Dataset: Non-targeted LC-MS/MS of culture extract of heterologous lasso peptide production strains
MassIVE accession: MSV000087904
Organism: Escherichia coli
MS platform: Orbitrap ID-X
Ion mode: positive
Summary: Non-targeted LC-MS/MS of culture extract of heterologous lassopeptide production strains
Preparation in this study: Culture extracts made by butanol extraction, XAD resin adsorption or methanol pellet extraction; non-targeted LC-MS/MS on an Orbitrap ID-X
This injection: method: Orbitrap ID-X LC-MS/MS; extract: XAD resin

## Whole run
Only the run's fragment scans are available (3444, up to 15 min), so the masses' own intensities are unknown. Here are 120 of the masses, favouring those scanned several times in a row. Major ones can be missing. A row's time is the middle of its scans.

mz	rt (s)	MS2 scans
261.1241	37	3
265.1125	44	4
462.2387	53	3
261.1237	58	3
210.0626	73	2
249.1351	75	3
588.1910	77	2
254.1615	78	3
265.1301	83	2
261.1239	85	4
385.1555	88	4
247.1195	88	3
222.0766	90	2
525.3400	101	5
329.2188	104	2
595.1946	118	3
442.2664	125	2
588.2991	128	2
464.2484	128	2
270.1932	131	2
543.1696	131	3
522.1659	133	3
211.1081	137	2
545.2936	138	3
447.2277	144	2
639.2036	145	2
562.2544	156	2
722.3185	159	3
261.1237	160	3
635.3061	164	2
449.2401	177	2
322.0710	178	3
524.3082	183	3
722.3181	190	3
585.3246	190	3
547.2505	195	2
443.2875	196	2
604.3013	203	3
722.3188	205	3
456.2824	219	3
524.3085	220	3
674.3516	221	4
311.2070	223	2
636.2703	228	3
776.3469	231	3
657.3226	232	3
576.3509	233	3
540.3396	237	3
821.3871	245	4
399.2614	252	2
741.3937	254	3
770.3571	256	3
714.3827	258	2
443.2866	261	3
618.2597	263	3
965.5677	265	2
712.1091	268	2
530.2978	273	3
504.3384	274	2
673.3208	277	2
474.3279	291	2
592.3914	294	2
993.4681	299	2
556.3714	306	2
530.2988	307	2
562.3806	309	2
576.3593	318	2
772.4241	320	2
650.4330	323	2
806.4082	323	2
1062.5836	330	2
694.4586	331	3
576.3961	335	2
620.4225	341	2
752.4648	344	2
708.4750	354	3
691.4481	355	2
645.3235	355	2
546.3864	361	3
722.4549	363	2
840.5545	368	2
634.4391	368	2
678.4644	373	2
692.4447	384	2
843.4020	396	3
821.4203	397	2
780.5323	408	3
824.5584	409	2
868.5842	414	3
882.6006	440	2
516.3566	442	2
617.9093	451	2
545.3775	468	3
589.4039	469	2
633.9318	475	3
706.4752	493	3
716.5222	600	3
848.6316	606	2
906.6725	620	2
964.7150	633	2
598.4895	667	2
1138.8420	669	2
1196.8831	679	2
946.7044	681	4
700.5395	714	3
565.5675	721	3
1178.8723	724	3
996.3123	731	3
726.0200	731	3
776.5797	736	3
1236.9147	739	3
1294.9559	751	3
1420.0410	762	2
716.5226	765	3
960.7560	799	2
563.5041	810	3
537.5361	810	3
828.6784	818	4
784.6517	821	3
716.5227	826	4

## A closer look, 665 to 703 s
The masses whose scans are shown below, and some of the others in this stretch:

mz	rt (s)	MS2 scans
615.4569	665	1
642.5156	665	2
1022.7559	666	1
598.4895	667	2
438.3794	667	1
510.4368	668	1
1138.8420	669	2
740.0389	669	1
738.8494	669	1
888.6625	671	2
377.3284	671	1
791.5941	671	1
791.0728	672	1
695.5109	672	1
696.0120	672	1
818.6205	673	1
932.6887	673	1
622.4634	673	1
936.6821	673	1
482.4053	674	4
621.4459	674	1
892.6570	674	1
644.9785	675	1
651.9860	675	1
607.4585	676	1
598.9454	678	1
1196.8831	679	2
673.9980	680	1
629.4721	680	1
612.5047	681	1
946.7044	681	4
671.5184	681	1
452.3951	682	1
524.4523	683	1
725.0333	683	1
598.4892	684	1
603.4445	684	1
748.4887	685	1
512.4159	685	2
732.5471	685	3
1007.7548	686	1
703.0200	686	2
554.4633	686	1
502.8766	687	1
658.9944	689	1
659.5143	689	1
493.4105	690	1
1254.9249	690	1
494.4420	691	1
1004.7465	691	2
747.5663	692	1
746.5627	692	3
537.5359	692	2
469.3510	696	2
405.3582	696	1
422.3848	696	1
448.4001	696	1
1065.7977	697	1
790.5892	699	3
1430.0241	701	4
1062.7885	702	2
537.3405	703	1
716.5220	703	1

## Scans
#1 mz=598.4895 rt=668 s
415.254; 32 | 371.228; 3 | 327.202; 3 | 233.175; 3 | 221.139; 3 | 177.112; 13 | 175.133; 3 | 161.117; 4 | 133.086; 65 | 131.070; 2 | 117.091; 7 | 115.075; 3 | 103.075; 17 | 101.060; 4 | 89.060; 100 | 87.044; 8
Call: Tentatively CCCCCCCCCCCCCCCOCCOCCOCCOCCOCCOCCOCCOCCO or a related isomer (C31H64O9, [M+NH4]+). Confidence 0.52.
Peaks:
m/z 161.117 C8H17O3+
m/z 117.091 C6H13O2+
m/z 103.075 C5H11O2+
m/z 101.060 C5H9O2+
m/z 87.044 C4H7O2+

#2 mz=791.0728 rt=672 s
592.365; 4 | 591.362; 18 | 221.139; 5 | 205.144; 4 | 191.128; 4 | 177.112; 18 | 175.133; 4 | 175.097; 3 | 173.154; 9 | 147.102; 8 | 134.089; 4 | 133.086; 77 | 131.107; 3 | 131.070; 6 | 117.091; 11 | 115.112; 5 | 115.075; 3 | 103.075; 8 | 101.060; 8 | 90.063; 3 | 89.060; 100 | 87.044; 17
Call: Small ions: 173.154 C10H21O2+, 147.102 C7H15O3+, 131.070 C6H11O3+, 117.091 C6H13O2+, 115.112 C7H15O+, 103.075 C5H11O2+, 101.060 C5H9O2+, 89.060 C4H9O2+, 87.044 C4H7O2+. Possible markers: 89.060 (polyethylene glycol unit).

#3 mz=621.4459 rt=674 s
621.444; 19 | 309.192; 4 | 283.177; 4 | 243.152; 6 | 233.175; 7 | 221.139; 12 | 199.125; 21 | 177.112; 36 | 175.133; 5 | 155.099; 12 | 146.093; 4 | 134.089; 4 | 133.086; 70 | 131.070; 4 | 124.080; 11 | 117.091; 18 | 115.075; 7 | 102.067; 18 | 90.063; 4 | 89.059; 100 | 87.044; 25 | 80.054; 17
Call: Small ions: 89.059 C4H9O2+, 87.044 C4H7O2+. Possible markers: 89.059 (polyethylene glycol unit).

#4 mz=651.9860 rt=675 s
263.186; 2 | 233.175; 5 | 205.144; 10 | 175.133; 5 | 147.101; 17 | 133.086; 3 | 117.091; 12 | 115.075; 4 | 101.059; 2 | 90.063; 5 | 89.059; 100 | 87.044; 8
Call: Small ions: 89.059 C4H9O2+, 87.044 C4H7O2+. Possible markers: 89.059 (polyethylene glycol unit).

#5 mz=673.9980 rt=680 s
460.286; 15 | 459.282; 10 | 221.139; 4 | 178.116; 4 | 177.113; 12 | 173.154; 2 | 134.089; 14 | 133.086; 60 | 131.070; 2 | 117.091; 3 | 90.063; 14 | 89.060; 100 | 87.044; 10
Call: Small ions: 89.060 C4H9O2+, 87.044 C4H7O2+. Possible markers: 89.060 (polyethylene glycol unit).

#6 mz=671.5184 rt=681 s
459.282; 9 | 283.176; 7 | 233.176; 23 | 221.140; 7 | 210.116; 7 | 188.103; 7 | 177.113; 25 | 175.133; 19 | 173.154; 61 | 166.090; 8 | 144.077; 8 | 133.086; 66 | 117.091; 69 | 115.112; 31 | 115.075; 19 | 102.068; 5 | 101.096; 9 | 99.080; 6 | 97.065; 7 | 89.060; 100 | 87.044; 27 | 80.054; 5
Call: Small ions: 173.154 C10H21O2+, 144.077 C5H10N3O2+, 117.091 C6H13O2+, 115.112 C7H15O+, 115.075 C6H11O2+, 101.096 C6H13O+, 89.060 C4H9O2+, 87.044 C4H7O2+. Possible markers: 89.060 (polyethylene glycol unit).

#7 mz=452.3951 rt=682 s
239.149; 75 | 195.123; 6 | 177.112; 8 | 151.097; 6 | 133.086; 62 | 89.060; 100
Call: [M+NH4]+ of C24H50O6; probably CCCCCCCCCCCCCCOCCOCCOCCOCCOCCO or a near isomer. Confidence 0.75. Class: Organooxygen compounds.
Peaks:
m/z 239.149 C10H23O6+
m/z 195.123 C8H19O5+
m/z 151.097 C6H15O4+

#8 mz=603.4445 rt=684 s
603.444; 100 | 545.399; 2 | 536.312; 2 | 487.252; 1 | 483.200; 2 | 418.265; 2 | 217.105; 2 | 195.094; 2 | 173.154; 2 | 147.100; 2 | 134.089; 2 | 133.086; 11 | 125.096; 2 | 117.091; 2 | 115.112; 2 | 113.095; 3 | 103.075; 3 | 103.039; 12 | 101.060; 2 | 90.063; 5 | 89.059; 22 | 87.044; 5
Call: Ion C31H64NaO9+, likely [M+Na]+ of C31H64O9; structure open. This ion alone may not settle the call. Confidence 0.85.
Peaks:
m/z 603.444 C31H64NaO9+ (precursor)
m/z 217.105 C8H18NaO5+
m/z 173.154 C10H21O2+
m/z 125.096 C8H13O+
m/z 117.091 C6H13O2+
m/z 115.112 C7H15O+
m/z 113.095 C7H13O+
m/z 103.075 C5H11O2+
m/z 103.039 C4H7O3+
m/z 101.060 C5H9O2+
m/z 87.044 C4H7O2+

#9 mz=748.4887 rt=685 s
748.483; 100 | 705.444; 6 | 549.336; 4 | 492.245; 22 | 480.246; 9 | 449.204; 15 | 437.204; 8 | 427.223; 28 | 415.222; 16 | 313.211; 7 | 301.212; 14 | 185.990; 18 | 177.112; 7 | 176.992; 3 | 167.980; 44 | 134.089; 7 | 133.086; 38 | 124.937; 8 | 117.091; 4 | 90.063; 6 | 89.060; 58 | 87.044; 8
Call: Small ions: 89.060 C4H9O2+, 87.044 C4H7O2+. Possible markers: 89.060 (polyethylene glycol unit).

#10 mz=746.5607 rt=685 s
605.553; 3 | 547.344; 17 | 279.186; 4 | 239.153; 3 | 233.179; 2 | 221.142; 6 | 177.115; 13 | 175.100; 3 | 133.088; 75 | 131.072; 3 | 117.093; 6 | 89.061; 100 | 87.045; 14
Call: Ion formula probably C37H80NO13+. A better scan would help confirm this.

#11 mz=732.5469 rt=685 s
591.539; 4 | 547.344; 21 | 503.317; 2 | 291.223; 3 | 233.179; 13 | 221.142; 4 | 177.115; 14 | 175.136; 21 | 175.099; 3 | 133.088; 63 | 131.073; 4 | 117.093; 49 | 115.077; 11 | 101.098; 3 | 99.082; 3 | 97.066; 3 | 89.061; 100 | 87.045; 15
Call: Ion formula probably C36H78NO13+. A better scan would help confirm this.

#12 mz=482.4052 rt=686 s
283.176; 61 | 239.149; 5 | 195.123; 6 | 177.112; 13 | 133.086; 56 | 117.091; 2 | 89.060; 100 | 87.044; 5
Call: Ion C25H56NO7+, likely [M+NH4]+ of C25H52O7; structure open. Confidence 0.88. Class: Organooxygen compounds.
Peaks:
m/z 283.176 C12H27O7+
m/z 239.149 C10H23O6+
m/z 195.123 C8H19O5+
m/z 87.044 C4H7O2+
Ranked candidates for C25H52O7 [M+NH4]+:
CCCCCCCCCCCCCOCCOCCOCCOCCOCCOCCO: 0.27
CCCCCCCCCCCC(C)OCCOCCOCCOCCOCCOCCO (in silico): 0.08
none of these: 0.65

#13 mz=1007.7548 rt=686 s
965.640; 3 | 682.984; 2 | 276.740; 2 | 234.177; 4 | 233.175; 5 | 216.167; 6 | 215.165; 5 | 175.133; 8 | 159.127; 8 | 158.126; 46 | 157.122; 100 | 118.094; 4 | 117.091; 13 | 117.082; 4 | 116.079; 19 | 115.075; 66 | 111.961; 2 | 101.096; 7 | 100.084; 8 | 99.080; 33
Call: Small ions: 157.122 C9H17O2+, 117.091 C6H13O2+, 115.075 C6H11O2+, 101.096 C6H13O+, 99.080 C6H11O+.

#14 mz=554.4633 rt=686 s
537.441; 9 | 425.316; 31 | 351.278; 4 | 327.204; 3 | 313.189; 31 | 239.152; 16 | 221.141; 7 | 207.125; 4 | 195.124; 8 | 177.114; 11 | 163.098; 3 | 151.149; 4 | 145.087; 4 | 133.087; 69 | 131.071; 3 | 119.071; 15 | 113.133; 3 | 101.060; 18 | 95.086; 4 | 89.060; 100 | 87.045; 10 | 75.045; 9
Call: Ion C29H64NO8+, likely [M+NH4]+ of C29H60O8; structure open. A better scan would help confirm this. Confidence 0.92.
Peaks:
m/z 239.152 C13H21NO3+•
m/z 119.071 C5H11O3+
m/z 101.060 C5H9O2+
m/z 95.086 C7H11+
m/z 87.045 C4H7O2+
m/z 75.045 C3H7O2+
Ranked candidates for C29H60O8 [M+NH4]+:
CCCCCCCCCCCCCCCOCCOCCOCCOCCOCCOCCOCCO: 0.22
CCCCCCCCCCCCCC(C)OCCOCCOCCOCCOCCOCCOCCO (in silico): 0.06
none of these: 0.72

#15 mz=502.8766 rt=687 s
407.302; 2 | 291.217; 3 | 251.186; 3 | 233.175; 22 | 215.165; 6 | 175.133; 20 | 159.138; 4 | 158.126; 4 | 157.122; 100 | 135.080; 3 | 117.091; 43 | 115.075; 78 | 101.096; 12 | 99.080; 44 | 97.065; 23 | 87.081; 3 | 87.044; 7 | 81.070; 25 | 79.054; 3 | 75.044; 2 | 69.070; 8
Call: Small ions: 157.122 C9H17O2+, 117.091 C6H13O2+, 115.075 C6H11O2+, 101.096 C6H13O+, 99.080 C6H11O+, 97.065 C6H9O+, 87.044 C4H7O2+, 81.070 C6H9+, 69.070 C5H9+.

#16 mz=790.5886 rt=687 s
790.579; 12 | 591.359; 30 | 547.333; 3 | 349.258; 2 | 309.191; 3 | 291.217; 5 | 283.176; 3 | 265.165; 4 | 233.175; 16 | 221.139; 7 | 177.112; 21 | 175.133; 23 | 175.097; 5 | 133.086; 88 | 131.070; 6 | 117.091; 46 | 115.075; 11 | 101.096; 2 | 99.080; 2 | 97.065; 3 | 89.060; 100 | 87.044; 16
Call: Ion C39H84NO14+, likely [M+NH4]+ of C39H80O14; structure open. Confidence 0.75. Class: Organooxygen compounds.
Peaks:
m/z 591.359 C26H55O14+
m/z 291.217 C15H31O5+
m/z 233.175 C12H25O4+
m/z 221.139 C10H21O5+
m/z 177.112 C8H17O4+
m/z 175.133 C9H19O3+
m/z 175.097 C8H15O4+
m/z 131.070 C6H11O3+
m/z 117.091 C6H13O2+
m/z 115.075 C6H11O2+
m/z 89.060 C4H9O2+
m/z 87.044 C4H7O2+

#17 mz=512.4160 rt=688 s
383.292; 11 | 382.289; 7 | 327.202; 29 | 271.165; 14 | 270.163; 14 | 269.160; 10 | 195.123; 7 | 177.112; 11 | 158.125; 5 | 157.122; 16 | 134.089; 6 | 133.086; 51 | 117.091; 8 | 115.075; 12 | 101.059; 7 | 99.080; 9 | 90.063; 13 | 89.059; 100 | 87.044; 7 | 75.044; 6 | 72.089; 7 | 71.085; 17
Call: Ion formula probably C26H58NO8+. Confidence 0.64.
Peaks:
m/z 327.202 C14H31O8+
m/z 269.160 C11H25O7+
m/z 195.123 C8H19O5+
m/z 177.112 C8H17O4+
m/z 157.122 C9H17O2+
m/z 117.091 C6H13O2+
m/z 115.075 C6H11O2+
m/z 101.059 C5H9O2+
m/z 99.080 C6H11O+
m/z 89.059 C4H9O2+
m/z 87.044 C4H7O2+
m/z 75.044 C3H7O2+
m/z 71.085 C5H11+
Ranked candidates for C26H54O8 [M+NH4]+:
Dodecylheptaglycol, CCCCCCCCCCCCOCCOCCOCCOCCOCCOCCOCCO: 0.29
none of these: 0.71

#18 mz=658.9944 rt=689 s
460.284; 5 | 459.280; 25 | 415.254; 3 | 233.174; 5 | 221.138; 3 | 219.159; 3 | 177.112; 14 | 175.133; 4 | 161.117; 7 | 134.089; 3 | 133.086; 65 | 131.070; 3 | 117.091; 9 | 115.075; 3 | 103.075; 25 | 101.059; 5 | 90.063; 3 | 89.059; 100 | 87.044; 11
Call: Small ions: 89.059 C4H9O2+, 87.044 C4H7O2+. Possible markers: 89.059 (polyethylene glycol unit).

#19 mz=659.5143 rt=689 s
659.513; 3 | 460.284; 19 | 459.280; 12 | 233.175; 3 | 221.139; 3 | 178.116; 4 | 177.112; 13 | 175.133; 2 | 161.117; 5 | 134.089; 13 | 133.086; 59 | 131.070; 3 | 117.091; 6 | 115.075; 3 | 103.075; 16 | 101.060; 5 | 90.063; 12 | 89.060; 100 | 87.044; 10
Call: Ion formula probably C33H72NO11+. The selected precursor is its M+1 isotope peak. Confidence 0.68.

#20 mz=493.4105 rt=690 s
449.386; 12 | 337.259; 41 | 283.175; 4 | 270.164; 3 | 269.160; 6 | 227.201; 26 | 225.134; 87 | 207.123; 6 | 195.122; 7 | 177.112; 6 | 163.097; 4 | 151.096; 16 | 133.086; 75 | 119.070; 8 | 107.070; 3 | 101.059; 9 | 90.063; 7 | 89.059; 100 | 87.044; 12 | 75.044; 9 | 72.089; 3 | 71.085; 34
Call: Ion formula probably C27H57O7+. Confidence 0.67.
Peaks:
m/z 337.259 C17H37O6+
m/z 269.160 C11H25O7+
m/z 227.201 C14H27O2+
m/z 225.134 C9H21O6+
m/z 207.123 C9H19O5+
m/z 195.122 C8H19O5+
m/z 163.097 C7H15O4+
m/z 151.096 C6H15O4+
m/z 119.070 C5H11O3+
m/z 101.059 C5H9O2+
m/z 87.044 C4H7O2+
m/z 75.044 C3H7O2+
m/z 71.085 C5H11+

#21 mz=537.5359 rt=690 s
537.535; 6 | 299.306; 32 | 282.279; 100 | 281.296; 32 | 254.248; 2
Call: [M+H]+ of C34H68N2O2; probably N-[2-(hexadecanoylamino)ethyl]hexadecanamide, CCCCCCCCCCCCCCCC(=O)NCCNC(=O)CCCCCCCCCCCCCCC or a near isomer. Confidence 0.73. Class: Fatty Acyls.
Peaks:
m/z 537.535 C34H69N2O2+ (precursor)
m/z 299.306 C18H39N2O+
m/z 282.279 C18H36NO+
m/z 281.296 C18H37N2+

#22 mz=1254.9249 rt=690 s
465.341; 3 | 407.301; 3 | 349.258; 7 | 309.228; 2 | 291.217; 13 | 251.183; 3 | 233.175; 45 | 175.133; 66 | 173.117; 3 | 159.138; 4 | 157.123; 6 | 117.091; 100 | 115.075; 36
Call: [M+NH4]+ of C63H128O22, probably CC(O)COC(C)COC(C)COC(C)COC(C)COC(C)COC(C)COC(C)COC(C)COC(C)COC(C)COC(C)COC(C)COC(C)COC(C)COC(C)COC(C)COC(C)COC(C)COC(C)COC(C)CO. Confidence 0.74.
Peaks:
m/z 349.258 C18H37O6+
m/z 291.217 C15H31O5+
m/z 233.175 C12H25O4+
m/z 175.133 C9H19O3+
m/z 159.138 C9H19O2+
m/z 157.123 C9H17O2+
m/z 117.091 C6H13O2+
m/z 115.075 C6H11O2+
Ranked candidates for C63H128O22 [M+NH4]+:
CC(O)COC(C)COC(C)COC(C)COC(C)COC(C)COC(C)COC(C)COC(C)COC(C)COC(C)COC(C)COC(C)COC(C)COC(C)COC(C)COC(C)COC(C)COC(C)COC(C)COC(C)CO: 0.74
none of these: 0.26

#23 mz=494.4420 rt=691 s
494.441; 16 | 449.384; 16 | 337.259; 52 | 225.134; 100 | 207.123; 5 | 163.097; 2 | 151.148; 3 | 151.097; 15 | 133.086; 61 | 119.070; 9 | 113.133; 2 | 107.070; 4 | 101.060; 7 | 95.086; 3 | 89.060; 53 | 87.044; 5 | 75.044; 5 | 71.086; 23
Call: Ion formula probably C27H60NO6+. Confidence 0.53.
Peaks:
m/z 494.441 C27H60NO6+ (precursor)
m/z 449.384 C25H53O6+ (loss of C2H7N)
m/z 337.259 C17H37O6+
m/z 225.134 C9H21O6+
m/z 207.123 C9H19O5+
m/z 151.097 C6H15O4+
m/z 119.070 C5H11O3+
m/z 101.060 C5H9O2+
m/z 87.044 C4H7O2+
m/z 75.044 C3H7O2+
m/z 71.086 C5H11+

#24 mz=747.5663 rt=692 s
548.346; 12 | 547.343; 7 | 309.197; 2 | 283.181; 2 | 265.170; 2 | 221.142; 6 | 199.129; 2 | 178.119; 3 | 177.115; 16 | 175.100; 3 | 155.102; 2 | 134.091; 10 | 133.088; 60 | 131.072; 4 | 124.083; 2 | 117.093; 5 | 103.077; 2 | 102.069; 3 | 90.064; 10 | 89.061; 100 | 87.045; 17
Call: Ion formula probably C40H80N2O8P+. This ion alone may not settle the call.

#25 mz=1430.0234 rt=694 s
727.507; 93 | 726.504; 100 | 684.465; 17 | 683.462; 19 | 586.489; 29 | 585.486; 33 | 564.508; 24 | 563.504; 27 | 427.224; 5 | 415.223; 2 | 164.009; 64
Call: Ion formula probably C76H148N2NaO16P2+. Much of the strong signal is not assigned to this ion.

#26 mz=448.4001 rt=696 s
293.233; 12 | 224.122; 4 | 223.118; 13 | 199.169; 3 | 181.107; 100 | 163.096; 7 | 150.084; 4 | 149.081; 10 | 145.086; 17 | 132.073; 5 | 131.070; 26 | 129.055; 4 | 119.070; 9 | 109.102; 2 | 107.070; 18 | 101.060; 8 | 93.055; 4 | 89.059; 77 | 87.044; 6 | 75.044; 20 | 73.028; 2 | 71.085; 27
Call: Ion formula probably C25H54NO5+. Confidence 0.52.
Peaks:
m/z 293.233 C15H33O5+
m/z 181.107 C7H17O5+
m/z 163.096 C7H15O4+
m/z 149.081 C6H13O4+
m/z 145.086 C7H13O3+
m/z 131.070 C6H11O3+
m/z 119.070 C5H11O3+
m/z 107.070 C4H11O3+
m/z 101.060 C5H9O2+
m/z 93.055 C3H9O3+
m/z 87.044 C4H7O2+
m/z 75.044 C3H7O2+
m/z 71.085 C5H11+

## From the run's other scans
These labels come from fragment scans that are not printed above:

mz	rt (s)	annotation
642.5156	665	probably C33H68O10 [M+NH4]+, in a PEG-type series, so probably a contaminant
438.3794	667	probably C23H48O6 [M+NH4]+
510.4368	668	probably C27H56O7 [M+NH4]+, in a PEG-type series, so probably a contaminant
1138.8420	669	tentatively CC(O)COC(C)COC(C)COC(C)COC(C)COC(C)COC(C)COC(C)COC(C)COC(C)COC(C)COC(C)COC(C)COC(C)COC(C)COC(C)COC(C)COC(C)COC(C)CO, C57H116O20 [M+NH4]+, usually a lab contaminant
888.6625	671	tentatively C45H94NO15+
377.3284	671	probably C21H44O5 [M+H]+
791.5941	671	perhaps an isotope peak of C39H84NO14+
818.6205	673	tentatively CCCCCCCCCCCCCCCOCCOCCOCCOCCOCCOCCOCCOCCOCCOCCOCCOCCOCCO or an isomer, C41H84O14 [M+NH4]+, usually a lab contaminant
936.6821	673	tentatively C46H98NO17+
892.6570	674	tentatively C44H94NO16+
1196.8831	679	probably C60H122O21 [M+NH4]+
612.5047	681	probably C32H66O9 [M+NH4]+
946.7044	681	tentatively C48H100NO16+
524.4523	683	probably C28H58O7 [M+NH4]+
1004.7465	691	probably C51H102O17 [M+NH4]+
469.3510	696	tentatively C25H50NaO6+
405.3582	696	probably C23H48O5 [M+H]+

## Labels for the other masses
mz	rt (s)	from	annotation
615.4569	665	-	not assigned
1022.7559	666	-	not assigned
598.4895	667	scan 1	tentatively CCCCCCCCCCCCCCCOCCOCCOCCOCCOCCOCCOCCOCCO or an isomer, C31H64O9 [M+NH4]+, usually a lab contaminant
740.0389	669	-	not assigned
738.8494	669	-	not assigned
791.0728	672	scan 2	not assigned
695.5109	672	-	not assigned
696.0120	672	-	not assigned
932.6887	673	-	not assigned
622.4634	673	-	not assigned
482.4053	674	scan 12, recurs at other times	probably C25H52O7 [M+NH4]+ (perhaps background, or a peak's tail)
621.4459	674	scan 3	not assigned
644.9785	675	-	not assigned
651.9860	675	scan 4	not assigned
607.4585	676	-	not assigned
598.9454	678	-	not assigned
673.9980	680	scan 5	not assigned
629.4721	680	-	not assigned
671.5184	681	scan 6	not assigned
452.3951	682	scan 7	likely CCCCCCCCCCCCCCOCCOCCOCCOCCOCCO or an isomer, C24H50O6 [M+NH4]+, usually a lab contaminant
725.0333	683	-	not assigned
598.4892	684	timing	probably [M+NH4]+ of the molecule that gives 603.4445 (C31H64O9)
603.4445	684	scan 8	probably C31H64O9 [M+Na]+
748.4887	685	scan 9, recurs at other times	not assigned (perhaps background, or a peak's tail)
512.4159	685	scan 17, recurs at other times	tentatively C26H58NO8+ (perhaps background, or a peak's tail)
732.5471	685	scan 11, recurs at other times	tentatively C36H78NO13+ (perhaps background, or a peak's tail)
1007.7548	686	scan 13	not assigned
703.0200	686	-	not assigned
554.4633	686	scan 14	probably C29H60O8 [M+NH4]+, in a PEG-type series, so probably a contaminant
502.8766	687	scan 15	not assigned
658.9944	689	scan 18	not assigned
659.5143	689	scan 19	perhaps an isotope peak of C33H72NO11+
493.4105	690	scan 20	tentatively C27H57O7+
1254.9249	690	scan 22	likely CC(O)COC(C)COC(C)COC(C)COC(C)COC(C)COC(C)COC(C)COC(C)COC(C)COC(C)COC(C)COC(C)COC(C)COC(C)COC(C)COC(C)COC(C)COC(C)COC(C)COC(C)CO, C63H128O22 [M+NH4]+, usually a lab contaminant
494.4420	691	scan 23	tentatively C27H60NO6+
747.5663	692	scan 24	tentatively C40H80N2O8P+
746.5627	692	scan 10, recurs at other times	tentatively C37H80NO13+ (perhaps background, or a peak's tail)
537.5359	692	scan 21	likely N-[2-(hexadecanoylamino)ethyl]hexadecanamide or an isomer, C34H68N2O2 [M+H]+, usually a lab contaminant
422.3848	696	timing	probably [M+NH4]+ of the molecule that gives 405.3582 (C23H48O5)
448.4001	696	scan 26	tentatively C25H54NO5+
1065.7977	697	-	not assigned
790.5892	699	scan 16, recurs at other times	probably C39H80O14 [M+NH4]+ (perhaps background, or a peak's tail)
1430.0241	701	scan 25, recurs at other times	tentatively C76H148N2NaO16P2+ (the spectrum may be mixed) (perhaps background, or a peak's tail)
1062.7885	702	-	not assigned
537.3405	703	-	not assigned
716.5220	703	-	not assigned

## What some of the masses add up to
- At 684 s, 2 masses probably come from one molecule, C31H64O9: 603.4445 [M+Na]+ and 598.4892 [M+NH4]+.
- At 696 s, 2 masses probably come from one molecule, C23H48O5: 405.3582 [M+H]+ and 422.3848 [M+NH4]+.